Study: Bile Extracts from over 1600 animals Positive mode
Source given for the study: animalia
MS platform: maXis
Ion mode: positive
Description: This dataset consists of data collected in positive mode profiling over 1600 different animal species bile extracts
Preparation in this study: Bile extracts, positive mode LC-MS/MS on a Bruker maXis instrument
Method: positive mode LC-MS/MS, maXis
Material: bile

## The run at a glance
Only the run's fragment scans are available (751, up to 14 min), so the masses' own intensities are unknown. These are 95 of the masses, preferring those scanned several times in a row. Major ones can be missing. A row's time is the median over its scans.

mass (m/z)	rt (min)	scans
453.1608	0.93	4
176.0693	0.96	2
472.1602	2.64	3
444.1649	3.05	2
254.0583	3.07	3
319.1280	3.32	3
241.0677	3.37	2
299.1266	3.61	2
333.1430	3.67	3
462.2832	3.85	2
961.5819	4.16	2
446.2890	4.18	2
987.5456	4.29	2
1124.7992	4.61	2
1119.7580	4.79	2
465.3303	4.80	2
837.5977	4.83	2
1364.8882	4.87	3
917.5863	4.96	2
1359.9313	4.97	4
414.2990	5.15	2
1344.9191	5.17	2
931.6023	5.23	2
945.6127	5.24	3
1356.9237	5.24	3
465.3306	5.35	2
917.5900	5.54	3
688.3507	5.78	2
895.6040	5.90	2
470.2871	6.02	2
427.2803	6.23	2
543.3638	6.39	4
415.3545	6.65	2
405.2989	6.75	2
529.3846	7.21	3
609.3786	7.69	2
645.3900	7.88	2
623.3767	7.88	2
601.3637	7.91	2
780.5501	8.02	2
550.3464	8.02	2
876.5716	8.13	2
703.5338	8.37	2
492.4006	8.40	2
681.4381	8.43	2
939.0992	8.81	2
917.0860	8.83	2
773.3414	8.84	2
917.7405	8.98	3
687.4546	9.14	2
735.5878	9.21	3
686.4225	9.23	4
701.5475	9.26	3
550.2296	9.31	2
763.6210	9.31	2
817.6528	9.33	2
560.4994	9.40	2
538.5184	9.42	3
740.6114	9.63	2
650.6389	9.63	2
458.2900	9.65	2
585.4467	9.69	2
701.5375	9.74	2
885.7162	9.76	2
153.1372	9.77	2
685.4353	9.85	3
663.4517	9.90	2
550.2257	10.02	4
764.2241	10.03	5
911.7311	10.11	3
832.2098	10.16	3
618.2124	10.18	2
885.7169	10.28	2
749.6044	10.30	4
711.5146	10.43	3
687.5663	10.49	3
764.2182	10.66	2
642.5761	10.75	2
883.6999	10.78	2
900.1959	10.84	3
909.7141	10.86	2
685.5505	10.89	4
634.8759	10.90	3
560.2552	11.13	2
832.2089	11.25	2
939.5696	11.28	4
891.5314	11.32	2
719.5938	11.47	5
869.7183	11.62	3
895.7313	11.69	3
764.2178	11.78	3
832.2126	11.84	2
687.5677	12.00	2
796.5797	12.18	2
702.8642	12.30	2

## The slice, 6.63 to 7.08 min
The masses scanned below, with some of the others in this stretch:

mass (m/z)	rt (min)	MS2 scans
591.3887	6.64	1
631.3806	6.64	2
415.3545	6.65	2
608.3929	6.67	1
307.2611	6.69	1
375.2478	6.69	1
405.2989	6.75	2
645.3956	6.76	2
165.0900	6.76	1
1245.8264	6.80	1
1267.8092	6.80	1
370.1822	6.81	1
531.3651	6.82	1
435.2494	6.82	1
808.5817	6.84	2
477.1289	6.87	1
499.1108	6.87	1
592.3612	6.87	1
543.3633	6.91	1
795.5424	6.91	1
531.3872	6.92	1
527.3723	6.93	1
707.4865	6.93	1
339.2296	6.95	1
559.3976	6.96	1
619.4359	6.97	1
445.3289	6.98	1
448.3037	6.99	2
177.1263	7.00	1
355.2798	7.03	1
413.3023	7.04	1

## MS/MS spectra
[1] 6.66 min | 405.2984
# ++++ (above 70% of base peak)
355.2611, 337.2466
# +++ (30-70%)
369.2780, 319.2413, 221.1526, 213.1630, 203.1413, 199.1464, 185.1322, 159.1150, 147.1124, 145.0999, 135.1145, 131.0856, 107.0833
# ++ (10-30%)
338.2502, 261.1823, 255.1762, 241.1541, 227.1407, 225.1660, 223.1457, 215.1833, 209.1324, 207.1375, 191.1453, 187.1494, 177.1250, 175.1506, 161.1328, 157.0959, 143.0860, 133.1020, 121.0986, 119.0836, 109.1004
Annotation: Ion C25H41O4+, likely [M+H]+ of C25H40O4; structure open. Class: Steroids and steroid derivatives.
Peak assignments:
109.1004: C8H13+
119.0836: C9H11+
131.0856: C10H11+
133.1020: C10H13+
143.0860: C11H11+
145.0999: C11H13+
159.1150: C12H15+
161.1328: C12H17+
177.1250: C12H17O+
185.1322: C14H17+
199.1464: C15H19+
203.1413: C14H19O+
207.1375: C13H19O2+
209.1324: C16H17+
213.1630: C16H21+
221.1526: C14H21O2+
261.1823: C17H25O2+
319.2413: C24H31+
355.2611: C24H35O2+
369.2780: C25H37O2+ (loss of 2 H2O)
Candidates for C25H40O4 [M+H]+, with the chance of each:
COC(=O)CCC(C)C1CCC2C3C(=O)CC4CC(O)CCC4(C)C3CCC12C (0.24)
COC(=O)CCCC(C)C1CCC2C3C(=O)CC4CC(O)CCC4C3CCC12C (0.04)
other (0.72)

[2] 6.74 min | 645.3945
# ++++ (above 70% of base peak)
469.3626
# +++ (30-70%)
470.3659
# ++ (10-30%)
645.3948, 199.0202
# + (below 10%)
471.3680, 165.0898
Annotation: Ion C35H58NaO9+, likely [M+Na]+ of C35H58O9; structure open.
Peak assignments:
165.0898: C10H13O2+
199.0202: C6H8NaO6+
469.3626: C29H50NaO3+
645.3948: precursor

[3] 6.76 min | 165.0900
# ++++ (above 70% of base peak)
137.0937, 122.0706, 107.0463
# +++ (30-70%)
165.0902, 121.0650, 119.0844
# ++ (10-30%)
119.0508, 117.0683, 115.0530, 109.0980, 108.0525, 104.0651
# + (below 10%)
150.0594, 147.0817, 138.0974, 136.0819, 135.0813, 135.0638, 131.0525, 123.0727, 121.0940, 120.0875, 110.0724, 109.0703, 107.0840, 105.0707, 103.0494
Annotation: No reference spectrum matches. No formula scored well. Precursor loses CO to 137.0937, CH2O2 to 119.0844.

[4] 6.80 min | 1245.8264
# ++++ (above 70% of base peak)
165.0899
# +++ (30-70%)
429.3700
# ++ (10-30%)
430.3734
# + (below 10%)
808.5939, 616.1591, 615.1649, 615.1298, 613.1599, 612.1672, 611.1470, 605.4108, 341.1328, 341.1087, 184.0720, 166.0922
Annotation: Tentative composition C70H117O18+.
Peak assignments:
165.0899: C10H13O2+
341.1087: C12H21O11+
429.3700: C29H49O2+

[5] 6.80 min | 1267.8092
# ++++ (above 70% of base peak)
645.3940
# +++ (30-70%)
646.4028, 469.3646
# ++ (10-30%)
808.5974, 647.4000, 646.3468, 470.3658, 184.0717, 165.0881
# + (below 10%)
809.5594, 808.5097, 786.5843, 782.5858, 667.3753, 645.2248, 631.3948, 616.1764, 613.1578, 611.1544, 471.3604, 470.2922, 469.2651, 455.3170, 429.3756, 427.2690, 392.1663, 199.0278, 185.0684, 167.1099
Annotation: Comes out with scan 2, and the two masses fit one molecule, C35H58O9, as [M+Na]+ there and [2M+Na]+ here. That would make the ion C70H116NaO18+.

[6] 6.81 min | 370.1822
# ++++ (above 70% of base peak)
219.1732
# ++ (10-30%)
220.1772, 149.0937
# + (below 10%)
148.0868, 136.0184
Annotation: Composition C22H28NO2S+; not identified further. Class: Benzothiazoles.
Peak assignments:
219.1732: C15H23O+

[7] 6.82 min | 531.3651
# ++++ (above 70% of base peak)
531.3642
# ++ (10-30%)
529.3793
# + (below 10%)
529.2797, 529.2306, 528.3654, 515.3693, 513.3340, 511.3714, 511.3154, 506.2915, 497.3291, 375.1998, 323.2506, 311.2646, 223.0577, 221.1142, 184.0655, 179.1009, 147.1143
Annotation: Tentative composition C32H51O6+. Another ion of the same compound would help confirm this.

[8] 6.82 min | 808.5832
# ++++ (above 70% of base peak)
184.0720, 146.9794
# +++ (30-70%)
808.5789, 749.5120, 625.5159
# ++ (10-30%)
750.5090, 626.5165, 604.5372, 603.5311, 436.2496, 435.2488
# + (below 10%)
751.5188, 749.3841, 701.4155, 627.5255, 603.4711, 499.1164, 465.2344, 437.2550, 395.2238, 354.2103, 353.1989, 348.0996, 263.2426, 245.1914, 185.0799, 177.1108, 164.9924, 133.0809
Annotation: Tentatively the lipid PC 38:5 (C46H82NO8P, [M+H]+). A better scan would help confirm this.
Peak assignments:
164.9924: C4H6O5P+
184.0720: C5H15NO4P+
185.0799: C9H13O4+
465.2344: C25H38O6P+
603.4711: C34H68O6P+
603.5311: C39H71O4+
749.5120: C43H74O8P+ (loss of C3H9N)
750.5090: C42H73NO8P+ (loss of C4H10)
808.5789: precursor

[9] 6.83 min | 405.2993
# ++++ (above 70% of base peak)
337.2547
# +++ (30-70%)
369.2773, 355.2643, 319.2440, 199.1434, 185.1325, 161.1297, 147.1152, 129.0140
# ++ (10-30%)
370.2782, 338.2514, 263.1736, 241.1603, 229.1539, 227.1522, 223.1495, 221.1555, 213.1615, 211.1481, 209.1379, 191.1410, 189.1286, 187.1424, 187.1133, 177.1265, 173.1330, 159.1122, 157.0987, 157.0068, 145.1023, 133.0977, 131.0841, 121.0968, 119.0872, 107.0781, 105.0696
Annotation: Composition C25H41O4+; not identified further.

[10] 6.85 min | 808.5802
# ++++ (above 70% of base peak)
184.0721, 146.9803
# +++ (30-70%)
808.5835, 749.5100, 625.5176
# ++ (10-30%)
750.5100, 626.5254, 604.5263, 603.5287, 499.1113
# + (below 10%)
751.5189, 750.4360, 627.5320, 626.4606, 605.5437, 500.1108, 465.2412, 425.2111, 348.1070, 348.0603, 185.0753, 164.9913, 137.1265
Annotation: Likely the lipid PC 38:5 (C46H82NO8P, [M+H]+). A better scan would help confirm this.
Peak assignments:
184.0721: C5H15NO4P+
604.5263: C38H70NO4+
627.5320: C41H71O4+
749.5100: C43H74O8P+ (loss of C3H9N)
750.5100: C42H73NO8P+ (loss of C4H10)
751.5189: C43H76O8P+ (loss of C3H7N)
808.5835: precursor

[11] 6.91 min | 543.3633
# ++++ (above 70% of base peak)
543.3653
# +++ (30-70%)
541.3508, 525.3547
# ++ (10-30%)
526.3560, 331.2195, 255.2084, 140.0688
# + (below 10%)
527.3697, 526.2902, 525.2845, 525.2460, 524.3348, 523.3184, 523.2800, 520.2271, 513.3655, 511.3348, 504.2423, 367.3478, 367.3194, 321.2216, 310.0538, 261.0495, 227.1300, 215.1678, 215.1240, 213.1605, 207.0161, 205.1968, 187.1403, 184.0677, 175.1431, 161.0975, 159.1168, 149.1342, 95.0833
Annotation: Tentative composition C31H52NaO6+.

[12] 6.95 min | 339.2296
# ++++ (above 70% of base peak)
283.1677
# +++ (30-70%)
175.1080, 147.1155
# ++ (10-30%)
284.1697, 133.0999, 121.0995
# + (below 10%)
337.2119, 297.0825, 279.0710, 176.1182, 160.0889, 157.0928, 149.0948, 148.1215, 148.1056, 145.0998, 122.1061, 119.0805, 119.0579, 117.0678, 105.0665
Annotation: Composition C23H31O2+; not identified further.
Peak assignments:
117.0678: C9H9+
121.0995: C9H13+
133.0999: C10H13+
145.0998: C11H13+
147.1155: C11H15+
149.0948: C10H13O+
283.1677: C19H23O2+ (loss of C4H8)

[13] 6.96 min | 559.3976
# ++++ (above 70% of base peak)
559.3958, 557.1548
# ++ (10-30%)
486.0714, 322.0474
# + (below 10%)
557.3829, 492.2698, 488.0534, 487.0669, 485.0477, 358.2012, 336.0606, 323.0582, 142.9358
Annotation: Tentative composition C34H55O6+. Another ion of the same compound would help confirm this.

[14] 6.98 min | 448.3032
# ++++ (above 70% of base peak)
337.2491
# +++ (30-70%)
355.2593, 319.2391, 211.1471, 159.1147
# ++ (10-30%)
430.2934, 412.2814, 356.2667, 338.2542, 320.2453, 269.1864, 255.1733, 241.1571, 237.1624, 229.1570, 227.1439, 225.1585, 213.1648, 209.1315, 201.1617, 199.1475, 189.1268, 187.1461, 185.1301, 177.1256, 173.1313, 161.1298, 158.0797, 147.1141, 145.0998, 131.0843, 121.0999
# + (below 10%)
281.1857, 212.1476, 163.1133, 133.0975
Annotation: Tentatively 7-oxo-glycolithocholate, CC(CCC(=O)NCC(=O)O)C1CCC2C3C(=O)CC4CC(O)CCC4(C)C3CCC12C or a related isomer (C26H41NO5, [M+H]+). Class: Steroids and steroid derivatives.
Peak assignments:
121.0999: C9H13+
131.0843: C10H11+
145.0998: C11H13+
158.0797: C7H12NO3+
159.1147: C12H15+
173.1313: C13H17+
177.1256: C12H17O+
185.1301: C14H17+
187.1461: C14H19+
189.1268: C13H17O+
199.1475: C15H19+
201.1617: C15H21+
209.1315: C16H17+
211.1471: C16H19+
227.1439: C16H19O+
229.1570: C16H21O+
237.1624: C18H21+
241.1571: C17H21O+
255.1733: C18H23O+
269.1864: C19H25O+
319.2391: C24H31+
337.2491: C24H33O+
355.2593: C24H35O2+ (loss of C2H7NO3)
412.2814: C26H38NO3+ (loss of 2 H2O)
430.2934: C26H40NO4+ (loss of H2O)
Candidates for C26H41NO5 [M+H]+, with the chance of each:
7-oxo-glycolithocholate, CC(CCC(=O)NCC(=O)O)C1CCC2C3C(=O)CC4CC(O)CCC4(C)C3CCC12C (0.40)
other (0.60)

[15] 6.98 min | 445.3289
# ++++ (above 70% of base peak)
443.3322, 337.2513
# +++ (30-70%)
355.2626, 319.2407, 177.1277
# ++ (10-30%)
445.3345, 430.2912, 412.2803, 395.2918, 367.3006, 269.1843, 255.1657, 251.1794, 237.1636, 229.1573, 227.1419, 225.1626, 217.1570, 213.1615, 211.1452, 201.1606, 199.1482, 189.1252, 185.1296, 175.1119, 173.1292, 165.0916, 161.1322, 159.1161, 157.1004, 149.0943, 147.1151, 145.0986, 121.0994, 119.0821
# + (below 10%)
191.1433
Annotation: Tentative composition C28H45O4+.
Peak assignments:
121.0994: C9H13+
147.1151: C11H15+
149.0943: C10H13O+
157.1004: C12H13+
159.1161: C12H15+
161.1322: C12H17+
165.0916: C10H13O2+
175.1119: C12H15O+
177.1277: C12H17O+
189.1252: C13H17O+
191.1433: C13H19O+
199.1482: C15H19+
211.1452: C16H19+
213.1615: C16H21+
217.1570: C15H21O+
225.1626: C17H21+
227.1419: C16H19O+
229.1573: C16H21O+
237.1636: C18H21+
355.2626: C24H35O2+ (loss of C4H10O2)
367.3006: C26H39O+ (loss of C2H6O3)
395.2918: C27H39O2+

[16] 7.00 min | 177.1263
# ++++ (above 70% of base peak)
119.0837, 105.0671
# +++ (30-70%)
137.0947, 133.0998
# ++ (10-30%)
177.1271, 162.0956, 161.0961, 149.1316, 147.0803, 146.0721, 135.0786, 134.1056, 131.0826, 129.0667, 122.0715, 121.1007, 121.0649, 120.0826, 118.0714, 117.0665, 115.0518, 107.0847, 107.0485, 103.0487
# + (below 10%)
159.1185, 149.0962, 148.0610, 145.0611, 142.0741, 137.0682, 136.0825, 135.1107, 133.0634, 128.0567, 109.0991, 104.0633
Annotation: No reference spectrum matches. No formula scored well. Precursor loses CO to 149.1316, C3H6 to 135.0786. By mass alone: 121.1007 C9H13+.

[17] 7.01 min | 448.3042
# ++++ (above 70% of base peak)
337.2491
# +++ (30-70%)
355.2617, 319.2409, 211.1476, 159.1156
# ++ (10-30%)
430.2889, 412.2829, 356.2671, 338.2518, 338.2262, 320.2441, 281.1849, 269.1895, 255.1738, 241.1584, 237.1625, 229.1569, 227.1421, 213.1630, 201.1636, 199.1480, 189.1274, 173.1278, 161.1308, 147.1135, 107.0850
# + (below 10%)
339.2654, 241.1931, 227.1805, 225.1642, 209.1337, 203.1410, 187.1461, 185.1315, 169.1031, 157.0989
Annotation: Composition C26H42NO5+; not identified further. Class: Steroids and steroid derivatives.
Peak assignments:
107.0850: C8H11+
157.0989: C12H13+
159.1156: C12H15+
161.1308: C12H17+
185.1315: C14H17+
187.1461: C14H19+
189.1274: C13H17O+
199.1480: C15H19+
201.1636: C15H21+
203.1410: C14H19O+
211.1476: C16H19+
213.1630: C16H21+
225.1642: C17H21+
227.1421: C16H19O+
227.1805: C17H23+
229.1569: C16H21O+
237.1625: C18H21+
241.1584: C17H21O+
241.1931: C18H25+
255.1738: C18H23O+
269.1895: C19H25O+
319.2409: C24H31+
337.2491: C24H33O+
339.2654: C24H35O+
355.2617: C24H35O2+ (loss of C2H7NO3)
412.2829: C26H38NO3+ (loss of 2 H2O)
430.2889: C26H40NO4+ (loss of H2O)

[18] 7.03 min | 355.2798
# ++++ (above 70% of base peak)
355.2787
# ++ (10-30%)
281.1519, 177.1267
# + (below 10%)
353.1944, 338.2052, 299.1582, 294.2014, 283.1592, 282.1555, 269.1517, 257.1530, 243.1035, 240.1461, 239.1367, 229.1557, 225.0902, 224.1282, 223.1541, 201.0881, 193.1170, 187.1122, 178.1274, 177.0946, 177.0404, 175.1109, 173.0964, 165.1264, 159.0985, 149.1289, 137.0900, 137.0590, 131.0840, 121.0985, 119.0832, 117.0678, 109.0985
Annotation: Tentative composition C21H39O4+. A better scan would help confirm this.

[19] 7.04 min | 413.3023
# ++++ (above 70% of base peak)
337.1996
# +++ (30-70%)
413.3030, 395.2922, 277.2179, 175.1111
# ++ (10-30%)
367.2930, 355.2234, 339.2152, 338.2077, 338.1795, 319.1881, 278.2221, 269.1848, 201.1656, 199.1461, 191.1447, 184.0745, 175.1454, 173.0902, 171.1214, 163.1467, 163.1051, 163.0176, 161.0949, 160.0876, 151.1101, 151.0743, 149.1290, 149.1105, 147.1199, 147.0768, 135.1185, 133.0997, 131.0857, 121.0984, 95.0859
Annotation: Tentative composition C27H41O3+. A better scan would help confirm this.

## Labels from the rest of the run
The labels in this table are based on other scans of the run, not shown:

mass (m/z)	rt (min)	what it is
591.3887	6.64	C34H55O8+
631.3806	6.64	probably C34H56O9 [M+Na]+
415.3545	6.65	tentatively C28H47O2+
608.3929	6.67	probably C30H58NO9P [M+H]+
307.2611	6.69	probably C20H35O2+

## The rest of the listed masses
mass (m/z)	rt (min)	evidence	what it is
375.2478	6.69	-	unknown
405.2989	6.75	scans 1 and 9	probably C25H40O4 [M+H]+
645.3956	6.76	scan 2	probably C35H58O9 [M+Na]+
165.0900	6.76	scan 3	unknown
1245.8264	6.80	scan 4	tentatively C70H117O18+
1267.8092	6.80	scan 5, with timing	probably [2M+Na]+ of the molecule that gives 645.3956 (C35H58O9)
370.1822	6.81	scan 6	C22H28NO2S+
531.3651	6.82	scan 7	tentatively C32H51O6+
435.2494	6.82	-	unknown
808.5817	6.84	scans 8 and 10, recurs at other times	likely PC 38:5, C46H82NO8P [M+H]+ (perhaps background, or a peak's tail)
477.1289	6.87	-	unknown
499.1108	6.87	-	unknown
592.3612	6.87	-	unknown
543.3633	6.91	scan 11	tentatively C31H52NaO6+
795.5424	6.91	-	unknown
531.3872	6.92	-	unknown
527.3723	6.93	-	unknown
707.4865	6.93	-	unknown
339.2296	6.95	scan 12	C23H31O2+
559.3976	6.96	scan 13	tentatively C34H55O6+
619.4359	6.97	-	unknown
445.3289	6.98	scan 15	tentatively C28H45O4+
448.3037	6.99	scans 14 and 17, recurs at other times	tentatively 7-oxo-glycolithocholate or an isomer, C26H41NO5 [M+H]+ (perhaps background, or a peak's tail)
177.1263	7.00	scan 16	unknown
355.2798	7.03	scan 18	tentatively C21H39O4+
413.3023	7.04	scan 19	tentatively C27H41O3+

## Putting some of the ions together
- At 6.76 min, 2 masses probably come from one molecule, C35H58O9: 645.3956 [M+Na]+ and 1267.8092 [2M+Na]+.